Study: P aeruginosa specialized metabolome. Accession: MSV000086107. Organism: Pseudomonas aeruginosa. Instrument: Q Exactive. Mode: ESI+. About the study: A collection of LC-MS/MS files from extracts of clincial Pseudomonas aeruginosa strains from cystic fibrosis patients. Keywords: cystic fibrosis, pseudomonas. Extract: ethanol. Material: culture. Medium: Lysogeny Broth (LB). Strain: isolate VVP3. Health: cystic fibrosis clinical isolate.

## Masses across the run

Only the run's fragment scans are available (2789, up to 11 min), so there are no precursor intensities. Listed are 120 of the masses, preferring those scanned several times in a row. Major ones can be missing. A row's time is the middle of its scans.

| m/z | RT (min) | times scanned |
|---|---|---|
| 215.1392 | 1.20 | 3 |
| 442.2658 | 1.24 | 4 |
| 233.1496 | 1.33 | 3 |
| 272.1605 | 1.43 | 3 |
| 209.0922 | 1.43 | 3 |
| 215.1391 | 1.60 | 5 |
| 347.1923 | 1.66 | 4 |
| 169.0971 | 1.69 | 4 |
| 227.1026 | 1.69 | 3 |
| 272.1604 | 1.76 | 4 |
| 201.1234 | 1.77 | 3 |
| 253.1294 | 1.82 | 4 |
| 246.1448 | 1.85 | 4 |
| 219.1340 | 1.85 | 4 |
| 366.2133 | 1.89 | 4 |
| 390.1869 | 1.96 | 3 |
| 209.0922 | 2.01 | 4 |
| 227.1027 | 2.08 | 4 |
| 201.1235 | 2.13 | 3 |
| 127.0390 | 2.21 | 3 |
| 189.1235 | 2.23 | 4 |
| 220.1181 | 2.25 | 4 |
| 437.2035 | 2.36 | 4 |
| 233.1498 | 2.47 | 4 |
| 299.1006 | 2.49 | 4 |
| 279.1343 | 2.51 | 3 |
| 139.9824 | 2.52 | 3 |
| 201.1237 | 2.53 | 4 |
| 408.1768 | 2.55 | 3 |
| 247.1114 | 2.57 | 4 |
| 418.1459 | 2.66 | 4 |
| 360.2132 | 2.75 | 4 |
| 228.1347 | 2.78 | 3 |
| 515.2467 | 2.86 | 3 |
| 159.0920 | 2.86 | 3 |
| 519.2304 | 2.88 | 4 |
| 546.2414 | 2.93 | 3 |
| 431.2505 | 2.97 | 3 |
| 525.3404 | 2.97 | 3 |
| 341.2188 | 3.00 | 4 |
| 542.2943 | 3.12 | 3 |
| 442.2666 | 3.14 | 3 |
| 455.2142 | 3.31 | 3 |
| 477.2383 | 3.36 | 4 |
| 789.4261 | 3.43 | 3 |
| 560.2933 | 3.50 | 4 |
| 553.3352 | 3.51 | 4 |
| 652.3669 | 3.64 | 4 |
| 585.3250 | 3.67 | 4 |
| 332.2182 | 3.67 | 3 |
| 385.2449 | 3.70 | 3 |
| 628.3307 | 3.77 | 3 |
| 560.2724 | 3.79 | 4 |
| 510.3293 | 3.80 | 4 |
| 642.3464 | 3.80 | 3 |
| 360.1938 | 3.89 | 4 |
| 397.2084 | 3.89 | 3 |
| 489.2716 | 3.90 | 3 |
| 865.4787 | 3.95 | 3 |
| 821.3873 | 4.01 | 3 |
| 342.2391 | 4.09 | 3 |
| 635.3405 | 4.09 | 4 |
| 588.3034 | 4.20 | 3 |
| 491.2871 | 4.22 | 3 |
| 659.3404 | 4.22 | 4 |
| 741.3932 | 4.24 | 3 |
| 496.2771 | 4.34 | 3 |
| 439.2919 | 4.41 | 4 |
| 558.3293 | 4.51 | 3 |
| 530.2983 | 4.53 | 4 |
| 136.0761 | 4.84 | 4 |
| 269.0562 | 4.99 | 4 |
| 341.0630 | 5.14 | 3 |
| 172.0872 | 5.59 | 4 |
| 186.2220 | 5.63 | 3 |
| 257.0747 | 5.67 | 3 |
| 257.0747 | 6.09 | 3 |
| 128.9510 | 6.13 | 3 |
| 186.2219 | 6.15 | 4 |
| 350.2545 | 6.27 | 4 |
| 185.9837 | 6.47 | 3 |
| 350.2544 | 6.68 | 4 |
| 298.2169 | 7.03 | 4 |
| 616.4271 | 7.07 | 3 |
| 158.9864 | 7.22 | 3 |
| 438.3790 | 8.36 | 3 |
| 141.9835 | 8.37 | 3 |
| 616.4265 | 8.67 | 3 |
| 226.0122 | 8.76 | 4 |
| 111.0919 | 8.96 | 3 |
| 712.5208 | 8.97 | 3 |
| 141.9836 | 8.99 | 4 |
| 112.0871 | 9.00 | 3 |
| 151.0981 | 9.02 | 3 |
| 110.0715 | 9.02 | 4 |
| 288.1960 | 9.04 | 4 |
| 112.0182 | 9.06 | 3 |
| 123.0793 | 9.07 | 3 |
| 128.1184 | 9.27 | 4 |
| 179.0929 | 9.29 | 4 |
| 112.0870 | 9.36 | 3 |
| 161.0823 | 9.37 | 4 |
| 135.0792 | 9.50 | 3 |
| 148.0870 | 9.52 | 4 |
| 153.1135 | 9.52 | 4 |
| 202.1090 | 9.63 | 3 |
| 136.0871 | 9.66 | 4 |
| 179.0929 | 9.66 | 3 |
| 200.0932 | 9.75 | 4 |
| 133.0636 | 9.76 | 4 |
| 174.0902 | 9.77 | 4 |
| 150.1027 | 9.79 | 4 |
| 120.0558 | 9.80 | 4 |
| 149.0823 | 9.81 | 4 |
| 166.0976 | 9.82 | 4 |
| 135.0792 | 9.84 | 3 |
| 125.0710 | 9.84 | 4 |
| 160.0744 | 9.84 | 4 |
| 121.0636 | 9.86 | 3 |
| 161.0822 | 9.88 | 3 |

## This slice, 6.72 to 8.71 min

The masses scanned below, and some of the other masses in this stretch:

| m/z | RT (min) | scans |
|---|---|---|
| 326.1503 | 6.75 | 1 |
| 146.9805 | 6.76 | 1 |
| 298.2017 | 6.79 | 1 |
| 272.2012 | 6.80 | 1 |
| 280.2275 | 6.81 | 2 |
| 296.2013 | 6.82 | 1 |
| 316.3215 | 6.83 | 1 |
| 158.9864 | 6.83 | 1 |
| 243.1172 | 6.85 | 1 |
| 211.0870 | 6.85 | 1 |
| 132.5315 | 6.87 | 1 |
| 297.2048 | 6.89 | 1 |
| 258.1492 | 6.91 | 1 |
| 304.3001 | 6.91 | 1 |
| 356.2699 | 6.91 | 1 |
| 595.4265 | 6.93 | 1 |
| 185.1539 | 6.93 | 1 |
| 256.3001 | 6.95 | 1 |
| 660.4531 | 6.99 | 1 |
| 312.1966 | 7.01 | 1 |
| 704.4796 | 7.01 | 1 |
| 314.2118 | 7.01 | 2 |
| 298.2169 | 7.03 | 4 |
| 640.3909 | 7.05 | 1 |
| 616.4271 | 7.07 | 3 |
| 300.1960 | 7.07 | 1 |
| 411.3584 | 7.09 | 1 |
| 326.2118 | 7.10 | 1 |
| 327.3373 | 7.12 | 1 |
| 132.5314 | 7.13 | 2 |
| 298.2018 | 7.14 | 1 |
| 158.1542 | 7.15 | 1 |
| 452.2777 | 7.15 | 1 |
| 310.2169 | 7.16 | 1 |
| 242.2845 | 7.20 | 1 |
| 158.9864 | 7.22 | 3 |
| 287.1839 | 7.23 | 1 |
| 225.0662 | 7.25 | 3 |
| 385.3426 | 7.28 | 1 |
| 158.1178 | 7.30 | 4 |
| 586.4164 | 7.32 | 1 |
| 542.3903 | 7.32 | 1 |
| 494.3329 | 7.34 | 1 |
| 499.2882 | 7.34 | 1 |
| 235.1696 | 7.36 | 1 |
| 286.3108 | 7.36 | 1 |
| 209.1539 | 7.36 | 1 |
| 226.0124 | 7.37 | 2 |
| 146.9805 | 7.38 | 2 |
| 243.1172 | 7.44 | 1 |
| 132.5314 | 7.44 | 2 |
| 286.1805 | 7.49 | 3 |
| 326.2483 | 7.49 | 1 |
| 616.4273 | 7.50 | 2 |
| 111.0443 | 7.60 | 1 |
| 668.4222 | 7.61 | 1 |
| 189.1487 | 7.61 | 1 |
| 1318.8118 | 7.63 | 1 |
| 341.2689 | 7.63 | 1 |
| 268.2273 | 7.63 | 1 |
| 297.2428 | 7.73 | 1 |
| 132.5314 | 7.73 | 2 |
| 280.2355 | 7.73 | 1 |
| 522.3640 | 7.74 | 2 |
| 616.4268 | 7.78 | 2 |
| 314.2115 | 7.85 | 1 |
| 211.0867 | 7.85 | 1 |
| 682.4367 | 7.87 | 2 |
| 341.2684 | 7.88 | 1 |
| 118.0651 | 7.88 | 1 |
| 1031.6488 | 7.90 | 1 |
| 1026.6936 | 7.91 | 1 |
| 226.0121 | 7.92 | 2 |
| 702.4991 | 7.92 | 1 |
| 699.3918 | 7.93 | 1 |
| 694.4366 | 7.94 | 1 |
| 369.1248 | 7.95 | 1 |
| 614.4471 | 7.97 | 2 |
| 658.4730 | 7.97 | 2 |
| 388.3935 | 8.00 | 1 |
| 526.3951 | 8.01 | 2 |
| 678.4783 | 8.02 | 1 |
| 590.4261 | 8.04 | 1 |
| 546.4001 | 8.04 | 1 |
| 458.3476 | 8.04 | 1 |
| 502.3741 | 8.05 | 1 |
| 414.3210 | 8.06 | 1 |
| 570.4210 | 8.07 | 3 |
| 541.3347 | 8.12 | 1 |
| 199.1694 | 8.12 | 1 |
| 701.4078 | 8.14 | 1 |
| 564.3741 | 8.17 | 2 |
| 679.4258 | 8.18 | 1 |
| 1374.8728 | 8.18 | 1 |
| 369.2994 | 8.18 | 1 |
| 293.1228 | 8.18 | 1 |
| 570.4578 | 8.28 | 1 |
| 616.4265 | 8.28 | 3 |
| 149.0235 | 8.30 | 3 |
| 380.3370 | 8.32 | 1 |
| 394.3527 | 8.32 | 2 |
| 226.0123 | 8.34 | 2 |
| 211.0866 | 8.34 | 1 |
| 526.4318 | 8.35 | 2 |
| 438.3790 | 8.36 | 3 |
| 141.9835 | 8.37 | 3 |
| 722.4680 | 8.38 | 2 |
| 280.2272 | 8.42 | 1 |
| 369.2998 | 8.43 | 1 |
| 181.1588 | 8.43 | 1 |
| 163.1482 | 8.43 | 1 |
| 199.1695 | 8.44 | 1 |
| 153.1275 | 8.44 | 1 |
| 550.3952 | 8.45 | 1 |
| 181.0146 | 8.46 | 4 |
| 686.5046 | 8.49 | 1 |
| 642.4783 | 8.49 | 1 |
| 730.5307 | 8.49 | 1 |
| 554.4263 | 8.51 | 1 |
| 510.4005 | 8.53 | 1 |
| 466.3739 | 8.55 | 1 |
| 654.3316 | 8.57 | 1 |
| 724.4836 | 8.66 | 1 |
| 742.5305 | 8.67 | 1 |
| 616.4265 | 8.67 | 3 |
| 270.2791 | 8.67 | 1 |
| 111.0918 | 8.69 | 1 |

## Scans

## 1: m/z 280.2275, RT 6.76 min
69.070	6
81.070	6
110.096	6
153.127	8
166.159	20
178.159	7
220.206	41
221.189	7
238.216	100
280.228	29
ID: The ion is C17H30NO2+.
Annotated peaks:
  69.070 C5H9+
  81.070 C6H9+
  110.096 C7H12N+
  153.127 C10H17O+
  166.159 C11H20N+
  178.159 C12H20N+
  220.206 C15H26N+ loss of C2H4O2
  221.189 C15H25O+ loss of C2H5NO
  238.216 C15H28NO+ loss of C2H2O
  280.228 C17H30NO2+ (precursor)

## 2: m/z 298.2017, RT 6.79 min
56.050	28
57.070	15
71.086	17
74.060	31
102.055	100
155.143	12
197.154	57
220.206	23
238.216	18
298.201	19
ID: 3-oxo-C12 homoserine lactone, C16H27NO4, [M+H]+, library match (level 2). SMILES C(CCCCCCC)CC(=O)CC(=O)NC1CCOC1=O.
Annotated peaks:
  56.050 C3H6N+
  57.070 C4H9+ from *CCCC
  71.086 C5H11+ from *CCCCC
  74.060 C3H8NO+
  102.055 C4H8NO2+ from *NC1CCOC1=O
  155.143 C10H19O+ from *C(=O)CCCCCCCCC
  197.154 C12H21O2+ from *C(=O)CC(=O)CCCCCCCCC
  298.201 C16H28NO4+ (precursor)

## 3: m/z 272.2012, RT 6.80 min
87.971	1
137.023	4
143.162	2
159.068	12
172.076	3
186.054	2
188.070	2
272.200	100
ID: Likely formula C18H25NO ([M+H]+, ion C18H26NO+). Class: Quinolines and derivatives.
Ranked candidates for C18H25NO [M+H]+:
  2-Nonylquinolin-4(1h)-One, CCCCCCCCCc1cc(=O)c2ccccc2[nH]1, p=23%
  not listed, p=77%
Annotated peaks:
  159.068 C10H9NO+•
  172.076 C11H10NO+
  272.200 C18H26NO+ (precursor)

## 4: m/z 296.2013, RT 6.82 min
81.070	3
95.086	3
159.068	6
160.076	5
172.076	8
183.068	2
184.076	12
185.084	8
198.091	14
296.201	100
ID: Level 4: C20H26NO+.
Annotated peaks:
  81.070 C6H9+
  95.086 C7H11+
  159.068 C10H9NO+•
  160.076 C10H10NO+
  172.076 C11H10NO+
  183.068 C12H9NO+•
  184.076 C12H10NO+
  185.084 C12H11NO+•
  198.091 C13H12NO+ loss of C7H14
  296.201 C20H26NO+ (precursor)

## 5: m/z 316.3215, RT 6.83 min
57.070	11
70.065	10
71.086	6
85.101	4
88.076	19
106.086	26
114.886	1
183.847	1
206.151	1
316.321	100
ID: The ion is C19H42NO2+.
Annotated peaks:
  57.070 C4H9+
  71.086 C5H11+
  85.101 C6H13+
  316.321 C19H42NO2+ (precursor)

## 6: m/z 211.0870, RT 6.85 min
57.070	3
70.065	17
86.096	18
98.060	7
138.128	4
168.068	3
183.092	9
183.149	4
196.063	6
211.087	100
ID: The ion is C13H11N2O+.

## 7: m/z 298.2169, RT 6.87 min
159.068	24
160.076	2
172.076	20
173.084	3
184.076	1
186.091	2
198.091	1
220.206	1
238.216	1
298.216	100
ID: C20H27NO, [M+H]+: CCCCCCCCC=CCc1cc(=O)c2ccccc2[nH]1 or an isomer (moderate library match). Chain, branch and double-bond positions are not determined.
Annotated peaks:
  159.068 C10H9NO+•
  160.076 C10H10NO+
  172.076 C11H10NO+
  173.084 C11H11NO+•
  184.076 C12H10NO+
  186.091 C12H12NO+
  198.091 C13H12NO+
  298.216 C20H28NO+ (precursor)

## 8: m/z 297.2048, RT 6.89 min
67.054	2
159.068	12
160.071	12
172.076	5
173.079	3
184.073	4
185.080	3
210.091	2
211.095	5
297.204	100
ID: Low-mass fragments fit 67.054 C5H7+.

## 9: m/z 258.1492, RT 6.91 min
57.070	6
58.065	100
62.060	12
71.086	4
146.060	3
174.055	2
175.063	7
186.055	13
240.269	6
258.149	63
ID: The ion is C16H20NO2+.
Annotated peaks:
  57.070 C4H9+
  58.065 C3H8N+
  62.060 C2H8NO+
  71.086 C5H11+
  186.055 C11H8NO2+ loss of C5H12
  258.149 C16H20NO2+ (precursor)

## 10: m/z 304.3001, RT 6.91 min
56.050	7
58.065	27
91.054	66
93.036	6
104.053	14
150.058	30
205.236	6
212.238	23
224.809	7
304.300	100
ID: Tentatively Benzododecinium, CCCCCCCCCCCC[N+](C)(C)Cc1ccccc1 or a related isomer (C21H38N, [M]+). This spectrum alone may not be enough to confirm it.
Annotated peaks:
  56.050 C3H6N+
  58.065 C3H8N+
  91.054 C7H7+
  212.238 C14H30N+ loss of C7H8
  304.300 C21H38N+ (precursor)

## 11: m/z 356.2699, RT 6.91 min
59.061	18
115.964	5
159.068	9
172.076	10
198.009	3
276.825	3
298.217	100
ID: Candidate ion formulas, none certain: C22H34N3O+ 0.84. Top candidate: [M+H]+ of C22H33N3O. Under C22H34N3O+: assigned product ions: 298.217 C20H28NO+, 172.076 C11H10NO+, 59.061 C2H7N2+.

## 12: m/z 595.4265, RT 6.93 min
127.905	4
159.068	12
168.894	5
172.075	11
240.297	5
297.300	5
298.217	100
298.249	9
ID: Best ion formula, uncertain: C40H55N2O2+.
Annotated peaks:
  159.068 C10H9NO+•
  172.075 C11H10NO+
  298.217 C20H28NO+

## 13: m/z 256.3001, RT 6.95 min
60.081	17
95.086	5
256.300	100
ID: The ion is C17H38N+. Class: Organonitrogen compounds.
Annotated peaks:
  60.081 C3H10N+
  256.300 C17H38N+ (precursor)

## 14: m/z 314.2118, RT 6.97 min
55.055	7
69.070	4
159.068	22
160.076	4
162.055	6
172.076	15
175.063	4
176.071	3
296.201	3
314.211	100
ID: Likely formula C20H27NO2 ([M+H]+, ion C20H28NO2+).
Ranked candidates for C20H27NO2 [M+H]+:
  1-hydroxy-2-[(Z)-undec-4-enyl]quinolin-4-one, CCCCCCC=CCCCc1cc(=O)c2ccccc2n1O, p=45%
  not listed, p=55%
Annotated peaks:
  55.055 C4H7+
  69.070 C5H9+
  159.068 C10H9NO+•
  160.076 C10H10NO+
  162.055 C9H8NO2+
  172.076 C11H10NO+
  175.063 C10H9NO2+•
  176.071 C10H10NO2+
  296.201 C20H26NO+ loss of H2O
  314.211 C20H28NO2+ (precursor)

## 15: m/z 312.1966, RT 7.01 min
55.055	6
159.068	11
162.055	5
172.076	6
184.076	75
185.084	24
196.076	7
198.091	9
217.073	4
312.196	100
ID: Ion C20H26NO2+; neutral C20H25NO2, RDBE 9; structure open.
Annotated peaks:
  55.055 C4H7+
  159.068 C10H9NO+•
  162.055 C9H8NO2+
  172.076 C11H10NO+
  184.076 C12H10NO+
  185.084 C12H11NO+•
  196.076 C13H10NO+
  198.091 C13H12NO+
  312.196 C20H26NO2+ (precursor)

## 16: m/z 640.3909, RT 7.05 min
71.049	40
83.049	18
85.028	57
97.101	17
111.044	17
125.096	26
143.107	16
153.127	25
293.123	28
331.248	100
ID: Likely formula C30H54O13 ([M+NH4]+, ion C30H58NO13+).
Ranked candidates for C30H54O13 [M+NH4]+:
  CCCCCCCC(CC(=O)OC(CCCCC)CC(=O)O)OC1OC(C)C(O)C(O)C1OC1OC(C)C(O)C(O)C1O, p=10%
  CCCCCCCC(CC(=O)O)OC(=O)CC(CCCCC)OC1OC(C)C(O)C(O)C1OC1OC(C)C(O)C(O)C1O, p=6%
  not listed, p=84%
Annotated peaks:
  71.049 C4H7O+
  83.049 C5H7O+
  85.028 C4H5O2+
  97.101 C7H13+
  111.044 C6H7O2+
  125.096 C8H13O+
  143.107 C8H15O2+
  153.127 C10H17O+
  293.123 C12H21O8+
  331.248 C18H35O5+

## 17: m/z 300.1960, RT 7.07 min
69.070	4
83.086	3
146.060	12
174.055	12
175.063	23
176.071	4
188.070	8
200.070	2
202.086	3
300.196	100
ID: Likely formula C19H25NO2 ([M+H]+, ion C19H26NO2+). Class: Quinolines and derivatives.
Annotated peaks:
  69.070 C5H9+
  83.086 C6H11+
  146.060 C9H8NO+
  174.055 C10H8NO2+
  175.063 C10H9NO2+•
  176.071 C10H10NO2+
  188.070 C11H10NO2+
  200.070 C12H10NO2+
  202.086 C12H12NO2+ loss of C7H14
  300.196 C19H26NO2+ (precursor)

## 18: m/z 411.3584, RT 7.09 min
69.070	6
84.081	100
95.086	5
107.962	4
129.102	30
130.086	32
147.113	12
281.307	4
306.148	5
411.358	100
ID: Likely formula C24H46N2O3 ([M+H]+, ion C24H47N2O3+).
Annotated peaks:
  69.070 C5H9+
  84.081 C5H10N+
  95.086 C7H11+
  129.102 C6H13N2O+
  130.086 C6H12NO2+
  147.113 C6H15N2O2+
  411.358 C24H47N2O3+ (precursor)

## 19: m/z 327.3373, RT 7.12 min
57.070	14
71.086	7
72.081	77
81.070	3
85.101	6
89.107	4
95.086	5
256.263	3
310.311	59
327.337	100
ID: Putatively palmitoylputrescine (C20H42N2O, [M+H]+): CCCCCCCCCCCCCCCC(=O)NCCCCN The spectrum does not place double bonds or branches.
Annotated peaks:
  57.070 C4H9+
  71.086 C5H11+
  72.081 C4H10N+
  81.070 C6H9+
  85.101 C6H13+
  89.107 C4H13N2+
  95.086 C7H11+
  256.263 C16H34NO+ loss of C4H9N
  310.311 C20H40NO+ loss of NH3
  327.337 C20H43N2O+ (precursor)

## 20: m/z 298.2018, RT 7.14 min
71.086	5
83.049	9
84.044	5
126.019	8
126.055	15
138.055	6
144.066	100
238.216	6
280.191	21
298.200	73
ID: The ion is C16H28NO4+.
Ranked candidates for C16H27NO4 [M+H]+:
  CCCCCCCCCC(=O)C1=C(O)C(CCO)NC1=O, p=16%
  3-oxo-C12 homoserine lactone, CCCCCCCCCC(=O)CC(=O)NC1CCOC1=O, p=5%
  not listed, p=79%
Annotated peaks:
  71.086 C5H11+
  83.049 C5H7O+
  84.044 C4H6NO+
  126.019 C5H4NO3+
  126.055 C6H8NO2+
  138.055 C7H8NO2+
  144.066 C6H10NO3+
  280.191 C16H26NO3+ loss of H2O
  298.200 C16H28NO4+ (precursor)

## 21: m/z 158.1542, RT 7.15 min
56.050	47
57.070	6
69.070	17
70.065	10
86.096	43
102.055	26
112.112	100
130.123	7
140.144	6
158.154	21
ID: Likely formula C9H19NO ([M+H]+, ion C9H20NO+).
Annotated peaks:
  56.050 C3H6N+
  57.070 C4H9+
  69.070 C5H9+ loss of C4H11NO
  70.065 C4H8N+ loss of C5H12O
  86.096 C5H12N+ loss of C4H8O
  112.112 C7H14N+ loss of C2H6O
  130.123 C7H16NO+ loss of C2H4
  140.144 C9H18N+ loss of H2O
  158.154 C9H20NO+ (precursor)

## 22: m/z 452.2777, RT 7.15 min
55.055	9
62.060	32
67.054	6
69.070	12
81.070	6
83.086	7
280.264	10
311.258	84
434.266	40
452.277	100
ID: Fragments are those of a lysophosphatidylethanolamine. Mass fits LPE 16:1, C21H42NO7P, as [M+H]+.
Annotated peaks:
  55.055 C4H7+
  62.060 C2H8NO+
  67.054 C5H7+
  69.070 C5H9+
  81.070 C6H9+
  83.086 C6H11+
  280.264 C18H34NO+
  311.258 C19H35O3+
  434.266 C21H41NO6P+ loss of H2O
  452.277 C21H43NO7P+ (precursor)

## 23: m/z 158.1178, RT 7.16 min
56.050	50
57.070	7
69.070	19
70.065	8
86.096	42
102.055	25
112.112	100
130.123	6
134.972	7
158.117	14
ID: Likely formula C8H15NO2 ([M+H]+, ion C8H16NO2+).
Annotated peaks:
  56.050 C3H6N+
  57.070 C4H9+
  69.070 C5H9+ loss of C3H7NO2
  70.065 C4H8N+ loss of C4H8O2
  86.096 C5H12N+ loss of C3H4O2
  102.055 C4H8NO2+ loss of C4H8
  112.112 C7H14N+ loss of CH2O2
  130.123 C7H16NO+ loss of CO
  158.117 C8H16NO2+ (precursor)

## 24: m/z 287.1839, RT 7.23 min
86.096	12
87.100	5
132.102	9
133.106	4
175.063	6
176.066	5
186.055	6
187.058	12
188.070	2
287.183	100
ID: Likely formula C18H23NO2 ([M+H]+, ion C18H24NO2+). Class: Quinolines and derivatives. What was isolated is the M+1 isotope of that ion.

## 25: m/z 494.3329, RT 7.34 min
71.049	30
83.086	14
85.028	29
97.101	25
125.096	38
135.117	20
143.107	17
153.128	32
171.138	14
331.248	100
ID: Tentatively CCCCCCCCCC(CC(=O)O)OC(=O)CC(CCC)OC1OC(C)C(O)C(O)C1O or a related isomer (C24H44O9, [M+NH4]+).
Annotated peaks:
  71.049 C4H7O+
  83.086 C6H11+
  85.028 C4H5O2+
  97.101 C7H13+
  125.096 C8H13O+
  135.117 C10H15+
  143.107 C8H15O2+
  153.128 C10H17O+
  171.138 C10H19O2+
  331.248 C18H35O5+

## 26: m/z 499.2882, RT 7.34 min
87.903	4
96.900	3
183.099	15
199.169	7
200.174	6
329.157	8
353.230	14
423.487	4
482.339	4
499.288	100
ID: Elutes with scan 25, and together they fit one molecule, C24H44O9, as [M+NH4]+ there and [M+Na]+ here. The ion is then C24H44NaO9+.
Ranked candidates for C24H44O9 [M+Na]+:
  CCCCCCCC(CC(=O)O)OC(=O)CC(CCCCC)OC1OC(C)C(O)C(O)C1O, p=17%
  not listed, p=83%
Annotated peaks:
  183.099 C8H16NaO3+
  199.169 C12H23O2+
  329.157 C14H26NaO7+
  353.230 C18H34NaO5+
  499.288 C24H44NaO9+ (precursor)

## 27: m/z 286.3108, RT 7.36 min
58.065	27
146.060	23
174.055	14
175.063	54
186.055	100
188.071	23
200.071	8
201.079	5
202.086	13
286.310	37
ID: The ion is C18H40NO+. This scan alone may not settle the call.

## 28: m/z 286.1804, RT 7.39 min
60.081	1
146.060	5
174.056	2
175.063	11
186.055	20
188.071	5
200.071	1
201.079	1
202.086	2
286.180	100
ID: Likely formula C18H23NO2 ([M+H]+, ion C18H24NO2+). Class: Quinolines and derivatives.
Annotated peaks:
  60.081 C3H10N+
  146.060 C9H8NO+
  174.056 C10H8NO2+
  175.063 C10H9NO2+•
  186.055 C11H8NO2+
  188.071 C11H10NO2+ loss of C7H14
  200.071 C12H10NO2+ loss of C6H14
  202.086 C12H12NO2+ loss of C6H12
  286.180 C18H24NO2+ (precursor)

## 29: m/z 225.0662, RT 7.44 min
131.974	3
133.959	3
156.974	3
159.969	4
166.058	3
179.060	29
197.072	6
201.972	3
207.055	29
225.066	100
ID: Tentatively phenazine-1-carboxylic acid, O=C(O)c1cccc2nc3ccccc3nc12 (C13H8N2O2, [M+H]+). This spectrum alone may not be enough to confirm it.
Ranked candidates for C13H8N2O2 [M+H]+:
  phenazine-1-carboxylic acid, O=C(O)c1cccc2nc3ccccc3nc12, p=63%
  not listed, p=37%
Annotated peaks:
  179.060 C12H7N2+ loss of CH2O2
  197.072 C12H9N2O+ loss of CO
  207.055 C13H7N2O+ loss of H2O
  225.066 C13H9N2O2+ (precursor)

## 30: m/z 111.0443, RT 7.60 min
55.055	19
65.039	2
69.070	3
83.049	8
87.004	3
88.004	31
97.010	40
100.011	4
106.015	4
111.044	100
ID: Likely formula C6H6O2 ([M+H]+, ion C6H7O2+).

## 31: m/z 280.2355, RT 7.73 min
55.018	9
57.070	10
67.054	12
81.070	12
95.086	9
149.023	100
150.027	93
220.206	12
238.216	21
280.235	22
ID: The ion is C18H31O2+. What was isolated is the M+1 isotope of that ion.

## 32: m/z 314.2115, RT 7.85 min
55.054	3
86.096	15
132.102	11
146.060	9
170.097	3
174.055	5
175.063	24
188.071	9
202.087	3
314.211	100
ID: Likely formula C20H27NO2 ([M+H]+, ion C20H28NO2+).
Annotated peaks:
  55.054 C4H7+
  86.096 C5H12N+
  132.102 C6H14NO2+
  146.060 C9H8NO+
  170.097 C12H12N+
  174.055 C10H8NO2+
  175.063 C10H9NO2+•
  188.071 C11H10NO2+
  202.087 C12H12NO2+
  314.211 C20H28NO2+ (precursor)

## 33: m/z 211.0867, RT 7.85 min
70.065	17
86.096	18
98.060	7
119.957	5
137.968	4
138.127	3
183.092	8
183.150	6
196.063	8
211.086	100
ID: The ion is C13H11N2O+.

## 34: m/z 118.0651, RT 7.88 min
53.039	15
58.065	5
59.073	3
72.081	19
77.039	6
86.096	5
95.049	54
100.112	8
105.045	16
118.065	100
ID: The ion is C8H8N+.

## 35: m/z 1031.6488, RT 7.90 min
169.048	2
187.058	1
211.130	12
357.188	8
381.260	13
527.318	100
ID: The ion is C52H96NaO18+. Much of the strong signal is not assigned to this ion.

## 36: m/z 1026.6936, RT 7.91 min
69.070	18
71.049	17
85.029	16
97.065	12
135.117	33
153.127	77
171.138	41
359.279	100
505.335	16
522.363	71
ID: Likely Rha-C10-C10, CCCCCCCC(CC(=O)O)OC(=O)CC(CCCCCCC)OC1OC(C)C(O)C(O)C1O or a close isomer (C26H48O9, [2M+NH4]+). This ion alone may not settle the call.
Annotated peaks:
  69.070 C5H9+
  71.049 C4H7O+
  85.029 C4H5O2+
  97.065 C6H9O+
  135.117 C10H15+
  153.127 C10H17O+
  171.138 C10H19O2+
  359.279 C20H39O5+
  505.335 C26H49O9+

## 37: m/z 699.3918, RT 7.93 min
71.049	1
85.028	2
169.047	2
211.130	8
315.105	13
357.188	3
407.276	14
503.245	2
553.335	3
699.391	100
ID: Likely formula C34H60O13 ([M+Na]+, ion C34H60NaO13+).
Ranked candidates for C34H60O13 [M+Na]+:
  CCCCCCCC=CC(CC(=O)O)OC(=O)CC(CCCCCCC)OC1OC(C)C(O)C(O)C1OC1OC(C)C(O)C(O)C1O (in silico), p=12%
  not listed, p=88%
Annotated peaks:
  71.049 C4H7O+
  85.028 C4H5O2+
  169.047 C6H10NaO4+
  211.130 C10H20NaO3+
  315.105 C12H20NaO8+
  357.188 C16H30NaO7+
  407.276 C22H40NaO5+
  503.245 C22H40NaO11+
  553.335 C28H50NaO9+
  699.391 C34H60NaO13+ (precursor)

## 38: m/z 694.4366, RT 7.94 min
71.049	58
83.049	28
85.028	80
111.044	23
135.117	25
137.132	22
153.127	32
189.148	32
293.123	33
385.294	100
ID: Elutes with scan 37, and together they fit one molecule, C34H60O13, as [M+Na]+ there and [M+NH4]+ here. Tentatively CCCCCCC=CCC(CC(=O)O)OC(=O)CC(CCCCCCC)OC1OC(C)C(O)C(O)C1OC1OC(C)C(O)C(O)C1O or a related isomer (C34H60O13, [M+NH4]+). Class: Fatty Acyls.
Ranked candidates for C34H60O13 [M+NH4]+:
  CCCCCCC=CCC(CC(=O)O)OC(=O)CC(CCCCCCC)OC1OC(C)C(O)C(O)C1OC1OC(C)C(O)C(O)C1O, p=17%
  CCCCCC=CCCC(CC(=O)OC(CCCCCCC)CC(=O)O)OC1OC(C)C(O)C(O)C1OC1OC(C)C(O)C(O)C1O, p=3%
  not listed, p=80%
Annotated peaks:
  71.049 C4H7O+
  83.049 C5H7O+
  85.028 C4H5O2+
  111.044 C6H7O2+
  135.117 C10H15+
  137.132 C10H17+
  153.127 C10H17O+
  189.148 C10H21O3+
  293.123 C12H21O8+
  385.294 C22H41O5+

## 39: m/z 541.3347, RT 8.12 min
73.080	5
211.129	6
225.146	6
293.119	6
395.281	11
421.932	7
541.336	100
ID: The ion is C27H50NaO9+. This ion alone may not settle the call.

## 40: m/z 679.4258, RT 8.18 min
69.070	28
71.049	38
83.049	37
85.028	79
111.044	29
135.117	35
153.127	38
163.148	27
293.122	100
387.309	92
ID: Tentatively CCCCCCCCCC(CC(=O)OC(CCCCCCC)CC(=O)O)OC1OC(C)C(O)C(O)C1OC1OC(C)C(O)C(O)C1O or a related isomer (C34H62O13, [M+H]+).
Ranked candidates for C34H62O13 [M+H]+:
  CCCCCCCCCC(CC(=O)OC(CCCCCCC)CC(=O)O)OC1OC(C)C(O)C(O)C1OC1OC(C)C(O)C(O)C1O, p=11%
  CCCCCCCCCC(CC(=O)O)OC(=O)CC(CCCCCCC)OC1OC(C)C(O)C(O)C1OC1OC(C)C(O)C(O)C1O, p=4%
  not listed, p=85%
Annotated peaks:
  69.070 C5H9+
  71.049 C4H7O+
  83.049 C5H7O+
  85.028 C4H5O2+
  111.044 C6H7O2+
  135.117 C10H15+
  153.127 C10H17O+
  163.148 C12H19+
  293.122 C12H21O8+
  387.309 C22H43O5+

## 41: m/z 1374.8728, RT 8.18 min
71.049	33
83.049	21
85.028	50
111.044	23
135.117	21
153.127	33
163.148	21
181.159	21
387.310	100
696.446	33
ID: Elutes with scan 40, and the two masses fit one molecule, C34H62O13, as [M+H]+ there and [2M+NH4]+ here. Tentatively CCCCCCCCCC(CC(=O)OC(CCCCCCC)CC(=O)O)OC1OC(C)C(O)C(O)C1OC1OC(C)C(O)C(O)C1O or a related isomer (C34H62O13, [2M+NH4]+). This ion alone may not settle the call.
Annotated peaks:
  71.049 C4H7O+
  83.049 C5H7O+
  85.028 C4H5O2+
  111.044 C6H7O2+
  135.117 C10H15+
  153.127 C10H17O+
  163.148 C12H19+
  181.159 C12H21O+
  387.310 C22H43O5+

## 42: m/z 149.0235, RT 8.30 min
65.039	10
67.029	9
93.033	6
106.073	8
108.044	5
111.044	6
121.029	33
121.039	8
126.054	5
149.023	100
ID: The ion is C8H5O3+.

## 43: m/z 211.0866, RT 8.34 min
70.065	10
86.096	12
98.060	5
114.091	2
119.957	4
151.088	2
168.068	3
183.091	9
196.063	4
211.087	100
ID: The ion is C13H11N2O+.

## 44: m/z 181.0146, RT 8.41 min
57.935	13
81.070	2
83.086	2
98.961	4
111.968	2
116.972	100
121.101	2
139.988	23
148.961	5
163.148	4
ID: Reads as inorganic or metal-containing ion.

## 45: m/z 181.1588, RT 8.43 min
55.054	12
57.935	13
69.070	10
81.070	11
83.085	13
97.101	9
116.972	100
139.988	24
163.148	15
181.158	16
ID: The ion is C12H21O+. Much of the strong signal is not assigned to this ion.

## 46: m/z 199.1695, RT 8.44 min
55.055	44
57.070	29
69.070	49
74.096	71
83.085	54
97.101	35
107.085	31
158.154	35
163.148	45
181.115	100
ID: Losses from the precursor: 2 H2O to 163.148. Low-mass fragments fit 158.154 C9H20NO+, 97.101 C7H13+, 83.085 C6H11+, 69.070 C5H9+, 57.070 C4H9+, 55.055 C4H7+.

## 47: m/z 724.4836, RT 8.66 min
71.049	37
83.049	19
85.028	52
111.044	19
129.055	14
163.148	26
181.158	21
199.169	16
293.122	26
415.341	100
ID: Tentatively CCCCCCCCCC(CC(=O)O)OC(=O)CC(CCCCCCCCC)OC1OC(C)C(O)C(O)C1OC1OC(C)C(O)C(O)C1O or a related isomer (C36H66O13, [M+NH4]+).
Ranked candidates for C36H66O13 [M+NH4]+:
  CCCCCCCCCC(CC(=O)O)OC(=O)CC(CCCCCCCCC)OC1OC(C)C(O)C(O)C1OC1OC(C)C(O)C(O)C1O, p=23%
  not listed, p=77%
Annotated peaks:
  71.049 C4H7O+
  83.049 C5H7O+
  85.028 C4H5O2+
  111.044 C6H7O2+
  129.055 C6H9O3+
  163.148 C12H19+
  181.158 C12H21O+
  199.169 C12H23O2+
  293.122 C12H21O8+
  415.341 C24H47O5+

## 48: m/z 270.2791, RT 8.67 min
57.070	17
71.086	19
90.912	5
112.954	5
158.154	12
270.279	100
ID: Likely formula C17H35NO ([M+H]+, ion C17H36NO+).
Annotated peaks:
  57.070 C4H9+
  71.086 C5H11+
  158.154 C9H20NO+
  270.279 C17H36NO+ (precursor)

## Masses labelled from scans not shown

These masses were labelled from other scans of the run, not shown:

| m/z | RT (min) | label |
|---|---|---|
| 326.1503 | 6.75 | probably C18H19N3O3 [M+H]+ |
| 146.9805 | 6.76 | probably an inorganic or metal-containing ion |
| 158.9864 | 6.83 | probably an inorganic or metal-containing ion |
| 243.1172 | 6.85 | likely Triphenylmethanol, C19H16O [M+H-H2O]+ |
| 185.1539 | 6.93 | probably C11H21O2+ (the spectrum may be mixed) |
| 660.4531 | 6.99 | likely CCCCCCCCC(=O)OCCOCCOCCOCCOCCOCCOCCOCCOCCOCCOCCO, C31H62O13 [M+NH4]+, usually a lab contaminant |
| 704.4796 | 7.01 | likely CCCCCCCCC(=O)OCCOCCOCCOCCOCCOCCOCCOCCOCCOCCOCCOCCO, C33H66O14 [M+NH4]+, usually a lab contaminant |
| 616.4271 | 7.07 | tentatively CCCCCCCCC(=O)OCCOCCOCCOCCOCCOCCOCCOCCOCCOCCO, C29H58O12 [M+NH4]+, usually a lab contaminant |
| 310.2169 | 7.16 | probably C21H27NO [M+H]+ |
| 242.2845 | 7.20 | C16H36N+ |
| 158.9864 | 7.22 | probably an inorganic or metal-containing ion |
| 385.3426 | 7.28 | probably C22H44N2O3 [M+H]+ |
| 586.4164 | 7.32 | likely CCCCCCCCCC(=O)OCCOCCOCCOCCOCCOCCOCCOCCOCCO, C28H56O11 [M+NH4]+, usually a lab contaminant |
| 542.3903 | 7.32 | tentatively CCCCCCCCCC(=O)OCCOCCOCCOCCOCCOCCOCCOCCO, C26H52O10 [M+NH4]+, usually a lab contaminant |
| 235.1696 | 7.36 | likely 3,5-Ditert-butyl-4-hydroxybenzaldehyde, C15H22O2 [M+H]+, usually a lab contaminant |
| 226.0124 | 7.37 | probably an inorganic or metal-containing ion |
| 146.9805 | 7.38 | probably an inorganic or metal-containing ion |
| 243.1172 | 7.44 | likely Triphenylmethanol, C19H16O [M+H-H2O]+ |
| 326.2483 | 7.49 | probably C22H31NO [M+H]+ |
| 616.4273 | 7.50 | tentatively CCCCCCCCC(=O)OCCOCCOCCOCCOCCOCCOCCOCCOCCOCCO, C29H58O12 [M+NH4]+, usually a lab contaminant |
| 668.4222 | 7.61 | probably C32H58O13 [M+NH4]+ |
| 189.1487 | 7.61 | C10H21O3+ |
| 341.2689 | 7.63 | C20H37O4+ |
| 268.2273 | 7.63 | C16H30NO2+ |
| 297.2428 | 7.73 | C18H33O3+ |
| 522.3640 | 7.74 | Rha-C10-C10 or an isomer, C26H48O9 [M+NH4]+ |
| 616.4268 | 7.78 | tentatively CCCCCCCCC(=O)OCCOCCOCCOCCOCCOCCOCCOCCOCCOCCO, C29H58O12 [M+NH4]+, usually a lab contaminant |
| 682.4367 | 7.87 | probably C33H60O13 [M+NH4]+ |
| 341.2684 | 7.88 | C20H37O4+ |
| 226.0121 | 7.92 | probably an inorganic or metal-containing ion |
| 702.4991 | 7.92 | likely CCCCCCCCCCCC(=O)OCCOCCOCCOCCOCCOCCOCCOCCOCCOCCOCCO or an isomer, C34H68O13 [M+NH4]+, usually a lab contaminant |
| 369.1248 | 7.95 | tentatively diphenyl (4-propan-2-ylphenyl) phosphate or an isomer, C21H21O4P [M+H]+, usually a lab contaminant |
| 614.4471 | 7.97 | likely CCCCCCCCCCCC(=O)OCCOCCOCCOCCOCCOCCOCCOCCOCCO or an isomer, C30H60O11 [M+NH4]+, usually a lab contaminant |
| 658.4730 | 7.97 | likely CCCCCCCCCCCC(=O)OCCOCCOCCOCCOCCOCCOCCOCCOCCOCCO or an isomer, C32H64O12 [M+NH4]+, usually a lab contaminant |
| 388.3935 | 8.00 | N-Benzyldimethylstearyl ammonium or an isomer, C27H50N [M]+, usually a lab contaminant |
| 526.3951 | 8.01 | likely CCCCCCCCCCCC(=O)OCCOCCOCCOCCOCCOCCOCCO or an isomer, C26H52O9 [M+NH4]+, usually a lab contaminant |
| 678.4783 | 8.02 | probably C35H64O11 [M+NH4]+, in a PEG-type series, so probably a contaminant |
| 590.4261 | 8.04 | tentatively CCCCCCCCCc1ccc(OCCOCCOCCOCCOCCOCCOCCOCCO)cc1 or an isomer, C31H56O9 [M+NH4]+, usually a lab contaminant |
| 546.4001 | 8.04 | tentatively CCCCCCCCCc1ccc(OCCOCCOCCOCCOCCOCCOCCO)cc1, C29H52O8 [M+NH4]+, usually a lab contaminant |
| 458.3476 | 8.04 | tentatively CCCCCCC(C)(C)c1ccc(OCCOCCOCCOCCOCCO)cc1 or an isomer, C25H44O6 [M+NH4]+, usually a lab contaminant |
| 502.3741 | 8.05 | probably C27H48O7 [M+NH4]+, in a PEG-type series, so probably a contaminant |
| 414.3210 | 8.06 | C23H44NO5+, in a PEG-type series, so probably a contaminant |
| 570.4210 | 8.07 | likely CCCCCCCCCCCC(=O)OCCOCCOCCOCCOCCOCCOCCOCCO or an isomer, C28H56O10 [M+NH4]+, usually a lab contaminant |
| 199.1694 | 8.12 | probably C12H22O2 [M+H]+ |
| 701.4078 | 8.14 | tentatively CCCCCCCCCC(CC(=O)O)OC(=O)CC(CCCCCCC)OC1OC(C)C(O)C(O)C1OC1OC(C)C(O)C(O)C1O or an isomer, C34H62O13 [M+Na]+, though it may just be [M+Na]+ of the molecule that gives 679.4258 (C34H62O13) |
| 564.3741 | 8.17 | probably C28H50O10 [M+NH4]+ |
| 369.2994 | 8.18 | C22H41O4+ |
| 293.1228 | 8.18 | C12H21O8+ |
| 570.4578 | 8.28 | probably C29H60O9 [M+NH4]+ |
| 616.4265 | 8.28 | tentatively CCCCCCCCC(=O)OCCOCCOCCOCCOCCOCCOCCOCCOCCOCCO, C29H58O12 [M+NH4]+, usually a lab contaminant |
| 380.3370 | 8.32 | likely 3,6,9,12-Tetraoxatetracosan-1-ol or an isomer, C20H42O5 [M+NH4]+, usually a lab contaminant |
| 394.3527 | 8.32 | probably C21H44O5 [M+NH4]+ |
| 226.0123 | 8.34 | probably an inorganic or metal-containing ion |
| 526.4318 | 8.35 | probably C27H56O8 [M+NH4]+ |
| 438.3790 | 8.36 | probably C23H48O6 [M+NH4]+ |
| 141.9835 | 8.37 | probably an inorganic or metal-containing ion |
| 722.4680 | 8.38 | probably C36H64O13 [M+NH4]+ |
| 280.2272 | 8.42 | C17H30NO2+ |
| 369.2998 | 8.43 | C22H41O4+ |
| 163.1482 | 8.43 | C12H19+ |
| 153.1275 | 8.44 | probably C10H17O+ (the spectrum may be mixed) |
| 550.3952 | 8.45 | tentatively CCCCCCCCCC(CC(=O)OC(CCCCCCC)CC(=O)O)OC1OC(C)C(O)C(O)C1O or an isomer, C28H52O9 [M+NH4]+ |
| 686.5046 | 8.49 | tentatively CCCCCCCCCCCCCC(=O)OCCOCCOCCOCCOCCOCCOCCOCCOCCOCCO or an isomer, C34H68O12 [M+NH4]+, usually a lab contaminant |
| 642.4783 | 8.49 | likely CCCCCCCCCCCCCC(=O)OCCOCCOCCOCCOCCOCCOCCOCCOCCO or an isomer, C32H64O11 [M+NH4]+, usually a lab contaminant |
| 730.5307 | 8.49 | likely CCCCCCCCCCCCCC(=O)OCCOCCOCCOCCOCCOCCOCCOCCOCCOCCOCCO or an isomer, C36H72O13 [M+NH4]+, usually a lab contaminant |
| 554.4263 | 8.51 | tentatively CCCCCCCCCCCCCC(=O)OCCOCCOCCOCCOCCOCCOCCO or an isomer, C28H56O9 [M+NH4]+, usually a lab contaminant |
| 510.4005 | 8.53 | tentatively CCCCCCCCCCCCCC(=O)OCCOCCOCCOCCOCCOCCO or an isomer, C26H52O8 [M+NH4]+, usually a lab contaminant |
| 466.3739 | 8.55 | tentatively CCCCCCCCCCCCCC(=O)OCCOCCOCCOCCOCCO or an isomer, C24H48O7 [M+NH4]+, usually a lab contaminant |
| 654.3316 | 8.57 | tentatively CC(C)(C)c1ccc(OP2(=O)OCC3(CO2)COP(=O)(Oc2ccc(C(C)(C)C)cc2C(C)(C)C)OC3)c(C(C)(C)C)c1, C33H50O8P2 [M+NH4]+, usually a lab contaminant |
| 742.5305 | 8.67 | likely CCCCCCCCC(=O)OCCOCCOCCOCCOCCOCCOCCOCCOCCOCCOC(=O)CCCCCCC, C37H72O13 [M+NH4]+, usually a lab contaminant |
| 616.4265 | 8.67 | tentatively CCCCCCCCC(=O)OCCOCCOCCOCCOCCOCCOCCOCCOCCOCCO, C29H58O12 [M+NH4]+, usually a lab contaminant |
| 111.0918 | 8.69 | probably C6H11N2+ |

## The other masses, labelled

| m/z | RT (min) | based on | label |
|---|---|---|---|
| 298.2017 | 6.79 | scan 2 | putatively 3-oxo-C12 homoserine lactone, C16H27NO4 [M+H]+ |
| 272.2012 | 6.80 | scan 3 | probably C18H25NO [M+H]+ |
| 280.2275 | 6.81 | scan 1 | C17H30NO2+ |
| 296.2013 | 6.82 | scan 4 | C20H26NO+ |
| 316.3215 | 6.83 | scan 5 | C19H42NO2+ |
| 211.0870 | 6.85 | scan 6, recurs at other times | probably C13H11N2O+ (perhaps background, or a peak's tail) |
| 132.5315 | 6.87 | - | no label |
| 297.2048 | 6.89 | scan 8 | no label |
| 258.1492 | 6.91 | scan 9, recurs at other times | C16H20NO2+ (perhaps background, or a peak's tail) |
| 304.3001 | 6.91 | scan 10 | tentatively Benzododecinium or an isomer, C21H38N [M]+, usually a lab contaminant |
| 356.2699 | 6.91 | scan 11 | no label |
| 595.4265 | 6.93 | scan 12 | tentatively C40H55N2O2+ |
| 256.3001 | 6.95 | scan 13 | C17H38N+ |
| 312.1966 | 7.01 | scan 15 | C20H26NO2+ |
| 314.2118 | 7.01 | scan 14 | probably C20H27NO2 [M+H]+ |
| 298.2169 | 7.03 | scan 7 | tentatively CCCCCCCCC=CCc1cc(=O)c2ccccc2[nH]1 or an isomer, C20H27NO [M+H]+ |
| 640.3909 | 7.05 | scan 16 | probably C30H54O13 [M+NH4]+ |
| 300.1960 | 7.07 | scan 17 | probably C19H25NO2 [M+H]+ |
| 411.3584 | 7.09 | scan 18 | probably C24H46N2O3 [M+H]+ |
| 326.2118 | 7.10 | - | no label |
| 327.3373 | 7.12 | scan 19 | putatively palmitoylputrescine or an isomer, C20H42N2O [M+H]+ |
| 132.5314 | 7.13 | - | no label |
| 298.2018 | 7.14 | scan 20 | C16H28NO4+ |
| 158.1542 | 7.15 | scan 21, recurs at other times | probably C9H19NO [M+H]+ (perhaps background, or a peak's tail) |
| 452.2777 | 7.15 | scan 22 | LPE 16:1, C21H42NO7P [M+H]+ |
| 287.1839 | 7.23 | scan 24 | perhaps an isotope peak of C18H24NO2+ |
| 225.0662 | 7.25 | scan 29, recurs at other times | tentatively phenazine-1-carboxylic acid, C13H8N2O2 [M+H]+ (perhaps background, or a peak's tail) |
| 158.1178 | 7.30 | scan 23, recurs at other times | probably C8H15NO2 [M+H]+ (perhaps background, or a peak's tail) |
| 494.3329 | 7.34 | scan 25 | tentatively CCCCCCCCCC(CC(=O)O)OC(=O)CC(CCC)OC1OC(C)C(O)C(O)C1O or an isomer, C24H44O9 [M+NH4]+ |
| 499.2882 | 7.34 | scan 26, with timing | probably [M+Na]+ of the molecule that gives 494.3329 (C24H44O9) |
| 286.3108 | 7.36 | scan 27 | probably C18H40NO+ |
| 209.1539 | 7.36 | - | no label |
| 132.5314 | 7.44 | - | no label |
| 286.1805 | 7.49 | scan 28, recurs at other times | probably C18H23NO2 [M+H]+ (perhaps background, or a peak's tail) |
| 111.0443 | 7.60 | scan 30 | probably C6H6O2 [M+H]+ |
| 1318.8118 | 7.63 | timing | probably [2M+NH4]+ of the molecule that gives 668.4222 (C32H58O13) |
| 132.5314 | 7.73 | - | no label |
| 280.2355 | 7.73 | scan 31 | perhaps an isotope peak of C18H31O2+ |
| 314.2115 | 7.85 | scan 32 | probably C20H27NO2 [M+H]+ |
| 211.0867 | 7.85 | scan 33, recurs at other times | probably C13H11N2O+ (perhaps background, or a peak's tail) |
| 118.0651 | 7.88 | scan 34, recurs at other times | probably C8H8N+ (perhaps background, or a peak's tail) |
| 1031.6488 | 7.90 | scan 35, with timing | probably [2M+Na]+ of the molecule that gives 1026.6936 (likely Rha-C10-C10 or an isomer) |
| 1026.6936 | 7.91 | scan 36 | likely Rha-C10-C10 or an isomer, C26H48O9 [2M+NH4]+ |
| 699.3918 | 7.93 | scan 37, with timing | probably [M+Na]+ of the molecule that gives 694.4366 (C34H60O13) |
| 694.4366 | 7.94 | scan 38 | tentatively CCCCCCC=CCC(CC(=O)O)OC(=O)CC(CCCCCCC)OC1OC(C)C(O)C(O)C1OC1OC(C)C(O)C(O)C1O or an isomer, C34H60O13 [M+NH4]+ |
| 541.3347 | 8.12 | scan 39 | probably C27H50NaO9+ |
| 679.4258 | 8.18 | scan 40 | tentatively CCCCCCCCCC(CC(=O)OC(CCCCCCC)CC(=O)O)OC1OC(C)C(O)C(O)C1OC1OC(C)C(O)C(O)C1O or an isomer, C34H62O13 [M+H]+ |
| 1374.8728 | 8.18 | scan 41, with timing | probably [2M+NH4]+ of the molecule that gives 679.4258 (C34H62O13) |
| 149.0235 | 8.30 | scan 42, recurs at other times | probably C8H5O3+ (perhaps background, or a peak's tail) |
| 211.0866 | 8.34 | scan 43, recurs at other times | probably C13H11N2O+ (perhaps background, or a peak's tail) |
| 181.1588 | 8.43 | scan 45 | probably C12H21O+ (the spectrum may be mixed) |
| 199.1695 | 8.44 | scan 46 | no label |
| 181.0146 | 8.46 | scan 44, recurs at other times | probably an inorganic or metal-containing ion (perhaps background, or a peak's tail) |
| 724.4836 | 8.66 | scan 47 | tentatively CCCCCCCCCC(CC(=O)O)OC(=O)CC(CCCCCCCCC)OC1OC(C)C(O)C(O)C1OC1OC(C)C(O)C(O)C1O or an isomer, C36H66O13 [M+NH4]+ |
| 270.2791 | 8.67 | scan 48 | probably C17H35NO [M+H]+ |

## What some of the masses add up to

- At 7.34 min, 2 masses probably come from one molecule, tentatively CCCCCCCCCC(CC(=O)O)OC(=O)CC(CCC)OC1OC(C)C(O)C(O)C1O or an isomer (C24H44O9): 494.3329 [M+NH4]+ and 499.2882 [M+Na]+.
- At 7.61 min, 2 masses probably come from one molecule, C32H58O13: 668.4222 [M+NH4]+ and 1318.8118 [2M+NH4]+.
- At 7.91 min, 2 masses probably come from one molecule, likely Rha-C10-C10 or an isomer (C26H48O9): 1026.6936 [2M+NH4]+ and 1031.6488 [2M+Na]+.
- At 7.94 min, 2 masses probably come from one molecule, tentatively CCCCCCC=CCC(CC(=O)O)OC(=O)CC(CCCCCCC)OC1OC(C)C(O)C(O)C1OC1OC(C)C(O)C(O)C1O or an isomer (C34H60O13): 694.4366 [M+NH4]+ and 699.3918 [M+Na]+.
- At 8.18 min, 2 masses probably come from one molecule, tentatively CCCCCCCCCC(CC(=O)OC(CCCCCCC)CC(=O)O)OC1OC(C)C(O)C(O)C1OC1OC(C)C(O)C(O)C1O or an isomer (C34H62O13): 679.4258 [M+H]+ and 1374.8728 [2M+NH4]+.